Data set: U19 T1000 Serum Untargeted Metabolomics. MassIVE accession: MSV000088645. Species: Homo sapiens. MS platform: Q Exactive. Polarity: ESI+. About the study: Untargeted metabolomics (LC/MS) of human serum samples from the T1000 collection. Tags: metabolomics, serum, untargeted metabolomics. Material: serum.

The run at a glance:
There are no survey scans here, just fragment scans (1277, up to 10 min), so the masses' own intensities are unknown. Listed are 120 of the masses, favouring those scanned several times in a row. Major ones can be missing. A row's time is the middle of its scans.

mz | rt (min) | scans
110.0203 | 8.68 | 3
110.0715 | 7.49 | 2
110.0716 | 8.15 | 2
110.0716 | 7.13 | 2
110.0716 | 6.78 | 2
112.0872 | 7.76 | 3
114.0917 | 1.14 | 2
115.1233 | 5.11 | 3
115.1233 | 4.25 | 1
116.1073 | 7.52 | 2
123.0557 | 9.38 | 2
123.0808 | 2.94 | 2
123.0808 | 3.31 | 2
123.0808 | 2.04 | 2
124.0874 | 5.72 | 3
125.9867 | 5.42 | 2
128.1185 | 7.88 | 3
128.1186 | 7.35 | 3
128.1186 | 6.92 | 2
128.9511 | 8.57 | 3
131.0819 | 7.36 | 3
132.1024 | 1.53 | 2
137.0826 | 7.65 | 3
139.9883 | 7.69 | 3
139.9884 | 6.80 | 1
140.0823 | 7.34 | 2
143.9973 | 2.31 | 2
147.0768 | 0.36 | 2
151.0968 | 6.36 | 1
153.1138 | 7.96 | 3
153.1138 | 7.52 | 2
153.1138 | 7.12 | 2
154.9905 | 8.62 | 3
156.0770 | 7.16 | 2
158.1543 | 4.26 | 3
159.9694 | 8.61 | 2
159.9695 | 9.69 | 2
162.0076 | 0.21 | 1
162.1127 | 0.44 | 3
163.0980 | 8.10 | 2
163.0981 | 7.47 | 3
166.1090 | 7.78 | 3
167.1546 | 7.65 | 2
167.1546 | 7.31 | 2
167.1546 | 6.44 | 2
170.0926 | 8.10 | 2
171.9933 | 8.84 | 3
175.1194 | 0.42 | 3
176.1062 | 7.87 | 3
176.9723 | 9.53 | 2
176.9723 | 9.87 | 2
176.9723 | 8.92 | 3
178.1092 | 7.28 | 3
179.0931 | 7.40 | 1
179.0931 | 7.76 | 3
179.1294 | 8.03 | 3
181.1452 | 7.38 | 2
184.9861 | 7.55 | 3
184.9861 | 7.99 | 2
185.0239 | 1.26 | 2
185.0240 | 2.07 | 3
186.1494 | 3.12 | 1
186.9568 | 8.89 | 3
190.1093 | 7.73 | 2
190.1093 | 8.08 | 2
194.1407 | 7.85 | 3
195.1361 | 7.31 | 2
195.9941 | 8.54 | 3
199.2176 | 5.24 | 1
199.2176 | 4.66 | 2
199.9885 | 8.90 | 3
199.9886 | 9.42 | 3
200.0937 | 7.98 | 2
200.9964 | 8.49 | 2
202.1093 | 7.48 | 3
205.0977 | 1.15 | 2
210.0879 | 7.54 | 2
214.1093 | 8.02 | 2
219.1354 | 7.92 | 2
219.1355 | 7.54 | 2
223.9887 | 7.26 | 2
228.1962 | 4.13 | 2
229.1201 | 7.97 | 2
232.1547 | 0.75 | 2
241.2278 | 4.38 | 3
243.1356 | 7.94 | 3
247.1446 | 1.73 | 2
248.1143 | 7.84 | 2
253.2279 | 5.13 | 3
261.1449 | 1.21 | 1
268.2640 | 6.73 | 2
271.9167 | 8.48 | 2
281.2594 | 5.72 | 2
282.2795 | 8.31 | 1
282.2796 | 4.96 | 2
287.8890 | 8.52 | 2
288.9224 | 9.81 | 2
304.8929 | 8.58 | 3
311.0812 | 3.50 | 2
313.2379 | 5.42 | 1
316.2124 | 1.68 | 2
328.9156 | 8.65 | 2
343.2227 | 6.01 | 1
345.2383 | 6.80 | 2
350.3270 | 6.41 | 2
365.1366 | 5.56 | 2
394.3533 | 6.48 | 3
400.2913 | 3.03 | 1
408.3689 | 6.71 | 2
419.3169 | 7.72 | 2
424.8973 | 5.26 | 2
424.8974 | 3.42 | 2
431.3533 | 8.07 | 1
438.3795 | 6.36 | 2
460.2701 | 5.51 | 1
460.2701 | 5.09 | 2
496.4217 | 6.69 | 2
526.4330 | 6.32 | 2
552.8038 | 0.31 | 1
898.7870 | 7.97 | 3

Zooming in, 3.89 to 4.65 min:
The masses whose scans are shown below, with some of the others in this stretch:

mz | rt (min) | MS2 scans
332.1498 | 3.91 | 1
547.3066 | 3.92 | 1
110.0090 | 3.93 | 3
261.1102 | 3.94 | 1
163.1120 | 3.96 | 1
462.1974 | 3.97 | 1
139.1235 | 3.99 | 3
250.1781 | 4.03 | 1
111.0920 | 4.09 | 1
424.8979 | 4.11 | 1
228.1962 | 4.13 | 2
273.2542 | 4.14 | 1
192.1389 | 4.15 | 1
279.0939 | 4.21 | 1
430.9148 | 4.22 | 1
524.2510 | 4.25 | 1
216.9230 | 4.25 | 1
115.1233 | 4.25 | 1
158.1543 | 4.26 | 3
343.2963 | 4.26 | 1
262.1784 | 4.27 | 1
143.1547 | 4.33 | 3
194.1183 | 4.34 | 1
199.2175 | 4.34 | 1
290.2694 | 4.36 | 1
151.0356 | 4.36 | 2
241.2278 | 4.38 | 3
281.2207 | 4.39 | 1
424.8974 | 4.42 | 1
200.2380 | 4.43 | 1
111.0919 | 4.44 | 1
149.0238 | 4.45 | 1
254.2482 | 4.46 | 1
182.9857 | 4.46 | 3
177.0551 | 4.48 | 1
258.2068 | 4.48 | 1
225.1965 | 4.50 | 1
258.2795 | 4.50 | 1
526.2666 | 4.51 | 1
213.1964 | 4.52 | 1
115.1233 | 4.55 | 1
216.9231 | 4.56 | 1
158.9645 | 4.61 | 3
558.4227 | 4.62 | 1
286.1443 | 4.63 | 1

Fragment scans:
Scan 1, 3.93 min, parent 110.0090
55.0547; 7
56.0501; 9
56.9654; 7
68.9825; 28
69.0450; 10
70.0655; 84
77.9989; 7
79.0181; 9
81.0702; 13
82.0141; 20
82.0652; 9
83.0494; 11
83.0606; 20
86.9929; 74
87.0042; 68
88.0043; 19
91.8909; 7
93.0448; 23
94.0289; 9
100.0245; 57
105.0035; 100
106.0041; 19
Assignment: Probably not a sample metabolite as such: magnesium adduct ion, MgC3H4NO2+.

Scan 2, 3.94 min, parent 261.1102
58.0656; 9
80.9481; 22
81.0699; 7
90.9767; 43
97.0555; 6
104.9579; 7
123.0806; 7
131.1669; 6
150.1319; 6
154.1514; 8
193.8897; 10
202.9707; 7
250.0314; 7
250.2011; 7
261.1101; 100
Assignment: Composition C13H18NaO4+; not identified further. Another ion of the same compound would help confirm this.

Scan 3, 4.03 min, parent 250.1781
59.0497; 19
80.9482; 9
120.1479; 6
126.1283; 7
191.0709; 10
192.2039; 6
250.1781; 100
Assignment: Composition C13H25NNaO2+; not identified further. Another ion of the same compound would help confirm this.

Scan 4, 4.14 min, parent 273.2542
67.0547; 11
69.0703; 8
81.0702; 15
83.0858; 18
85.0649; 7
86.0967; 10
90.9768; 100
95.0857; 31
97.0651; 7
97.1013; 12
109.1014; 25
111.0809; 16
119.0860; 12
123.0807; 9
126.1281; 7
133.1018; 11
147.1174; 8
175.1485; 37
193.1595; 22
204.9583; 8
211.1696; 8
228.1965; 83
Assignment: Neutral losses: C2H7N to 228.1965. Fragments with one fitting formula: 126.1281 C8H16N+, 109.1014 C8H13+, 97.1013 C7H13+, 95.0857 C7H11+, 86.0967 C5H12N+, 85.0649 C5H9O+, 83.0858 C6H11+, 81.0702 C6H9+, 69.0703 C5H9+, 67.0547 C5H7+. No formula scored well. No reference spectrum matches.

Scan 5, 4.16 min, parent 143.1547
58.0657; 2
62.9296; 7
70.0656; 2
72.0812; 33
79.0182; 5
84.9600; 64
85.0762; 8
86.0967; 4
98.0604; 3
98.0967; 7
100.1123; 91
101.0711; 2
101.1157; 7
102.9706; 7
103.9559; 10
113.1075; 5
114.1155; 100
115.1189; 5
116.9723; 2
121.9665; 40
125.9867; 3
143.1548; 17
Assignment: Likely formula C8H18N2 ([M+H]+, ion C8H19N2+).
Assigned peaks: 143.1548 C8H19N2+ (precursor); 113.1075 C6H13N2+ (loss of C2H6); 100.1123 C6H14N+ (loss of C2H5N); 98.0967 C6H12N+ (loss of C2H7N); 86.0967 C5H12N+ (loss of C3H7N); 85.0762 C4H9N2+ (loss of C4H10); 72.0812 C4H10N+ (loss of C4H9N)

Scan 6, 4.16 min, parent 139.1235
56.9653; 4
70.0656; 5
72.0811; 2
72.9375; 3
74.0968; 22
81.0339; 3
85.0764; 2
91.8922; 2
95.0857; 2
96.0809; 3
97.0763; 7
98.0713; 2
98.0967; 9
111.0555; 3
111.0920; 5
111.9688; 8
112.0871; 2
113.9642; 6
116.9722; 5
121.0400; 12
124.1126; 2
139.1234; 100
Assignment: Tentative composition C8H15N2+. This scan alone may not settle the call.
Assigned peaks: 139.1234 C8H15N2+ (precursor); 111.0920 C6H11N2+ (loss of C2H4); 98.0967 C6H12N+ (loss of C2H3N); 97.0763 C5H9N2+ (loss of C3H6); 96.0809 C6H10N+ (loss of C2H5N); 95.0857 C7H11+ (loss of CH4N2); 85.0764 C4H9N2+ (loss of C4H6); 74.0968 C4H12N+ (loss of C4H3N); 72.0811 C4H10N+ (loss of C4H5N); 70.0656 C4H8N+ (loss of C4H7N)

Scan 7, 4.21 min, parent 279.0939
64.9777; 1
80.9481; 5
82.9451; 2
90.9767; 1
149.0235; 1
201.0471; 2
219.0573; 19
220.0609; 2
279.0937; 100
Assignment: Tentative composition C18H16OP+. This scan alone may not settle the call.

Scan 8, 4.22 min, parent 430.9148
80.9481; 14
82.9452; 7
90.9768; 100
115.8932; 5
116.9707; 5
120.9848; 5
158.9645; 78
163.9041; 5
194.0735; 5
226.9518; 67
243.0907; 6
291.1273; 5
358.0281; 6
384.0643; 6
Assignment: Likely salt cluster ion.

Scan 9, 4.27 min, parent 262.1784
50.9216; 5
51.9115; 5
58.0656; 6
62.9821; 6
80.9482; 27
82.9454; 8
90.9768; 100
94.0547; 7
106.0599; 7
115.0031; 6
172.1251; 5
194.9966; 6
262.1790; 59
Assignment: Likely inorganic or metal-containing ion. This scan alone may not settle the call.

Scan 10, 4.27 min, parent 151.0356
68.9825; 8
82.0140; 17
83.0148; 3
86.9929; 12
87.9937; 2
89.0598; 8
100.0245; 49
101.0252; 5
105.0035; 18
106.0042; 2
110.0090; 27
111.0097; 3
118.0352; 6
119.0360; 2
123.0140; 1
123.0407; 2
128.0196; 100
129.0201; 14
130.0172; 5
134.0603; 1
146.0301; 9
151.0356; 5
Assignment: Probably not a sample metabolite as such: magnesium adduct ion, MgC5H7N2O2+.

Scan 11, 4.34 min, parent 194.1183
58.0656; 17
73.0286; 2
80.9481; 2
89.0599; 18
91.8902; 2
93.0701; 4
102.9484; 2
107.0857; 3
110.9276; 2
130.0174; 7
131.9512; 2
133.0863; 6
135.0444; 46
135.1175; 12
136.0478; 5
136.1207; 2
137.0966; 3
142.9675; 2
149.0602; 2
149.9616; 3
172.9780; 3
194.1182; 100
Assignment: Tentative composition C11H16NO2+.
Assigned peaks: 194.1182 C11H16NO2+ (precursor); 137.0966 C9H13O+ (loss of C2H3NO); 135.1175 C10H15+ (loss of CHNO2); 135.0444 C8H7O2+ (loss of C3H9N); 107.0857 C8H11+ (loss of C3H5NO2); 93.0701 C7H9+; 73.0286 C3H5O2+; 58.0656 C3H8N+

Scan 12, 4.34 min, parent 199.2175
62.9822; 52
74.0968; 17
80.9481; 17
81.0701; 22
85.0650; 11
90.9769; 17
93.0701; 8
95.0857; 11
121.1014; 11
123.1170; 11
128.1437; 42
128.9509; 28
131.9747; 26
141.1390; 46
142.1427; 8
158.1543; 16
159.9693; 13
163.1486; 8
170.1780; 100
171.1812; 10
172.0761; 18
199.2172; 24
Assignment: Fragments with one fitting formula: 141.1390 C8H17N2+, 128.1437 C8H18N+, 74.0968 C4H12N+. No formula scored well. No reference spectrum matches.

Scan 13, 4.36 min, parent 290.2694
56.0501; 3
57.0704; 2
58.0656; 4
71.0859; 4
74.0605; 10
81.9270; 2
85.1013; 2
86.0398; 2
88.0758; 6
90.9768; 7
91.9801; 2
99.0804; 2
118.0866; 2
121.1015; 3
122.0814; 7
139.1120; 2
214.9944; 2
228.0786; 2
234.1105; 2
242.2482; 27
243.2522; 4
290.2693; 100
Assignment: Likely formula C16H35NO3 ([M+H]+, ion C16H36NO3+).
Candidates for C16H35NO3 [M+H]+, with the chance of each: N,N-bis(2-hydroxyethyl)dodecan-1-amine oxide, CCCCCCCCCCCC[N+]([O-])(CCO)CCO, p=49%; not listed, p=51%
Assigned peaks: 290.2693 C16H36NO3+ (precursor); 242.2482 C15H32NO+ (loss of CH4O2); 139.1120 C9H15O+; 122.0814 C4H12NO3+; 121.1015 C9H13+; 118.0866 C5H12NO2+; 99.0804 C6H11O+; 88.0758 C4H10NO+; 85.1013 C6H13+; 74.0605 C3H8NO+; 71.0859 C5H11+; 58.0656 C3H8N+; 57.0704 C4H9+; 56.0501 C3H6N+

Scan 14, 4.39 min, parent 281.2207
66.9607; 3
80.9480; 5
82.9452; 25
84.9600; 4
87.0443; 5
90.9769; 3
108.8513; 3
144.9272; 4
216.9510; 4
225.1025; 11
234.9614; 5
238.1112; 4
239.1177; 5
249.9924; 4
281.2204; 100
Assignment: Composition C14H30N2NaO2+; not identified further. Another ion of the same compound would help confirm this.

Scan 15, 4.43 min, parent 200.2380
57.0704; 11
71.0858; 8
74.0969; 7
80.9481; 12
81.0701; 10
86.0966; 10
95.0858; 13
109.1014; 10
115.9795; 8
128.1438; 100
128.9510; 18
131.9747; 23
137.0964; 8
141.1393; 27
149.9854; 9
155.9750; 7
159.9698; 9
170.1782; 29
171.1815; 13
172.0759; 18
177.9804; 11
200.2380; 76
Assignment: Tentative composition C13H30N+.

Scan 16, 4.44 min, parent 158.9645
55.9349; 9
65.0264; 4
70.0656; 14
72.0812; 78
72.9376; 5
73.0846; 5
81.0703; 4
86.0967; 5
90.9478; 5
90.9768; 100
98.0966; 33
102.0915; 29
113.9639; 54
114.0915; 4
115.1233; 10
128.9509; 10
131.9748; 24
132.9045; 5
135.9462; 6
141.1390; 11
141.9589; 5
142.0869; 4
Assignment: Likely salt cluster ion. This scan alone may not settle the call.

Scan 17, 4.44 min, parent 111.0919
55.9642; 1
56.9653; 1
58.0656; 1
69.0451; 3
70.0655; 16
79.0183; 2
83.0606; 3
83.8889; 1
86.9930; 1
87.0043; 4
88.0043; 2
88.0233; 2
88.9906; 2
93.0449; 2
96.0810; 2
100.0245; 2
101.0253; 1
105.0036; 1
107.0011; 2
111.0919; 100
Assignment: Composition C6H11N2+; not identified further. This scan alone may not settle the call.
Assigned peaks: 111.0919 C6H11N2+ (precursor); 83.0606 C4H7N2+ (loss of C2H4); 70.0655 C4H8N+ (loss of C2H3N); 69.0451 C3H5N2+ (loss of C3H6); 58.0656 C3H8N+ (loss of C3H3N)

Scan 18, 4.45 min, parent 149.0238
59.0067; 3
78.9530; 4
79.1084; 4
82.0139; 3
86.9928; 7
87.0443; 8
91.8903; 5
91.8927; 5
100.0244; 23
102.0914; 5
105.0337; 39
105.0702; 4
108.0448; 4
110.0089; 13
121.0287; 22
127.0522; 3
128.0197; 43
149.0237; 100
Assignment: Composition C8H5O3+; not identified further. This scan alone may not settle the call.

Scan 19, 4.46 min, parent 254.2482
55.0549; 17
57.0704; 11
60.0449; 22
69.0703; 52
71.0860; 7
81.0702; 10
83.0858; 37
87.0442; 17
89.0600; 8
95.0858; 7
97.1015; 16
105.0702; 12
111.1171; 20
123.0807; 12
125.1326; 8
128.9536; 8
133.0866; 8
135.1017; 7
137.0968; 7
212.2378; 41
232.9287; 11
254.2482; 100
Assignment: Likely formula C16H31NO ([M+H]+, ion C16H32NO+).
Candidates for C16H31NO [M+H]+, with the chance of each: N-[(E)-tetradec-2-enyl]acetamide, CCCCCCCCCCCC=CCNC(C)=O, p=22%; not listed, p=78%
Assigned peaks: 254.2482 C16H32NO+ (precursor); 212.2378 C14H30N+ (loss of C2H2O); 137.0968 C9H13O+; 125.1326 C9H17+; 123.0807 C8H11O+; 111.1171 C8H15+; 105.0702 C8H9+; 97.1015 C7H13+; 95.0858 C7H11+; 83.0858 C6H11+; 81.0702 C6H9+; 71.0860 C5H11+; 69.0703 C5H9+; 60.0449 C2H6NO+; 57.0704 C4H9+; 55.0549 C4H7+

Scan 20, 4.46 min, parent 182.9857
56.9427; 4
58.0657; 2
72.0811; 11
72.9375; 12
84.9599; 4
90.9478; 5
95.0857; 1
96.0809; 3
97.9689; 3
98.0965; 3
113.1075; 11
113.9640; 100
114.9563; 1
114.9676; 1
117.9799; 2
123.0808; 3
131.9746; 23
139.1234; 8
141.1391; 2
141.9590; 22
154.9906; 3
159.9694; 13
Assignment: Likely inorganic or metal-containing ion.

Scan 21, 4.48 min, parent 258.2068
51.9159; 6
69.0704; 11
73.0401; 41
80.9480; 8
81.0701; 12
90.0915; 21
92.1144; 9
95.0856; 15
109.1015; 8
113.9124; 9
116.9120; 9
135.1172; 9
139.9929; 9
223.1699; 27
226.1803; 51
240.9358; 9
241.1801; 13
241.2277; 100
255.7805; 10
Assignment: Composition C14H28NO3+; not identified further.
Assigned peaks: 241.1801 C14H25O3+ (loss of NH3); 226.1803 C13H24NO2+ (loss of CH4O); 223.1699 C14H23O2+ (loss of H2O + NH3); 135.1172 C10H15+; 109.1015 C8H13+; 95.0856 C7H11+; 90.0915 C4H12NO+; 81.0701 C6H9+; 69.0704 C5H9+

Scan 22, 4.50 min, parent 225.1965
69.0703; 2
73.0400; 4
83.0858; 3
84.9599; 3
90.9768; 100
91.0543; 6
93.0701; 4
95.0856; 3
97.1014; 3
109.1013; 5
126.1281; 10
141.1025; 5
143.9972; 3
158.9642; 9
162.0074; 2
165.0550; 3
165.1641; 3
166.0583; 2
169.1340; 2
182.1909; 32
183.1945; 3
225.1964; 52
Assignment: Composition C13H25N2O+; not identified further. This scan alone may not settle the call. Some main peaks are unassigned, so the spectrum may be mixed.

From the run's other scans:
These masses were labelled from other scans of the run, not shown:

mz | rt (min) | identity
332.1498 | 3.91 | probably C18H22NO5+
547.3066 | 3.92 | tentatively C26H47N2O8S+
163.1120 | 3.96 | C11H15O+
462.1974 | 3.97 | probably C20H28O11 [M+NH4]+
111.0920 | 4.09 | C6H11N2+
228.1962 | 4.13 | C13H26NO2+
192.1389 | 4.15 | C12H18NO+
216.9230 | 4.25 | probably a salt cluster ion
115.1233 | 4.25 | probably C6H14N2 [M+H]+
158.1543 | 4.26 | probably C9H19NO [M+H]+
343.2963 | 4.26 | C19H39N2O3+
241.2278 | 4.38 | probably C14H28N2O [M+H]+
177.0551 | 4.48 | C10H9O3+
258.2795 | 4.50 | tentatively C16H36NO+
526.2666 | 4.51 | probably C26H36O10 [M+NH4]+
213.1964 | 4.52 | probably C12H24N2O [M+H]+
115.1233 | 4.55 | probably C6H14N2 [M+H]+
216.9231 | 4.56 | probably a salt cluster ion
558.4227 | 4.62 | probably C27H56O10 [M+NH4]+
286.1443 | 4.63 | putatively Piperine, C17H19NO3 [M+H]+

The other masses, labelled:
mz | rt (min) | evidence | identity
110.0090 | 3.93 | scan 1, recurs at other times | probably a magnesium adduct ion (perhaps background, or a peak's tail)
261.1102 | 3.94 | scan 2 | probably C13H18NaO4+
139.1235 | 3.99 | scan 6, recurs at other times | tentatively C8H15N2+ (perhaps background, or a peak's tail)
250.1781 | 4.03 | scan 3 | probably C13H25NNaO2+
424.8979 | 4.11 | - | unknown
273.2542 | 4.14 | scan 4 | unknown
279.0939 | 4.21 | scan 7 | tentatively C18H16OP+
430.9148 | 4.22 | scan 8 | probably a salt cluster ion
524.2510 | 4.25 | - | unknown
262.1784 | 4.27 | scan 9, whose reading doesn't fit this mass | unknown
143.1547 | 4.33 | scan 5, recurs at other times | probably C8H18N2 [M+H]+ (perhaps background, or a peak's tail)
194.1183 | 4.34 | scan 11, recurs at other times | tentatively C11H16NO2+ (perhaps background, or a peak's tail)
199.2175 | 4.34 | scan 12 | unknown
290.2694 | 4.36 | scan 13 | probably C16H35NO3 [M+H]+
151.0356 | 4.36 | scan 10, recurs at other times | probably a magnesium adduct ion (perhaps background, or a peak's tail)
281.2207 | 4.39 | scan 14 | probably C14H30N2NaO2+
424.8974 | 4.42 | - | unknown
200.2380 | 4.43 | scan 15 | tentatively C13H30N+
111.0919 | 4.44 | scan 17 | probably C6H11N2+
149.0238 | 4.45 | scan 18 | probably C8H5O3+
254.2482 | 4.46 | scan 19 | probably C16H31NO [M+H]+
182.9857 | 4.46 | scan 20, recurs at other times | probably an inorganic or metal-containing ion (perhaps background, or a peak's tail)
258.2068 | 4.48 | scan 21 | C14H28NO3+
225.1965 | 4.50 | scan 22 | probably C13H25N2O+ (the spectrum may be mixed)
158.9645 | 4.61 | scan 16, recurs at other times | probably a salt cluster ion (perhaps background, or a peak's tail)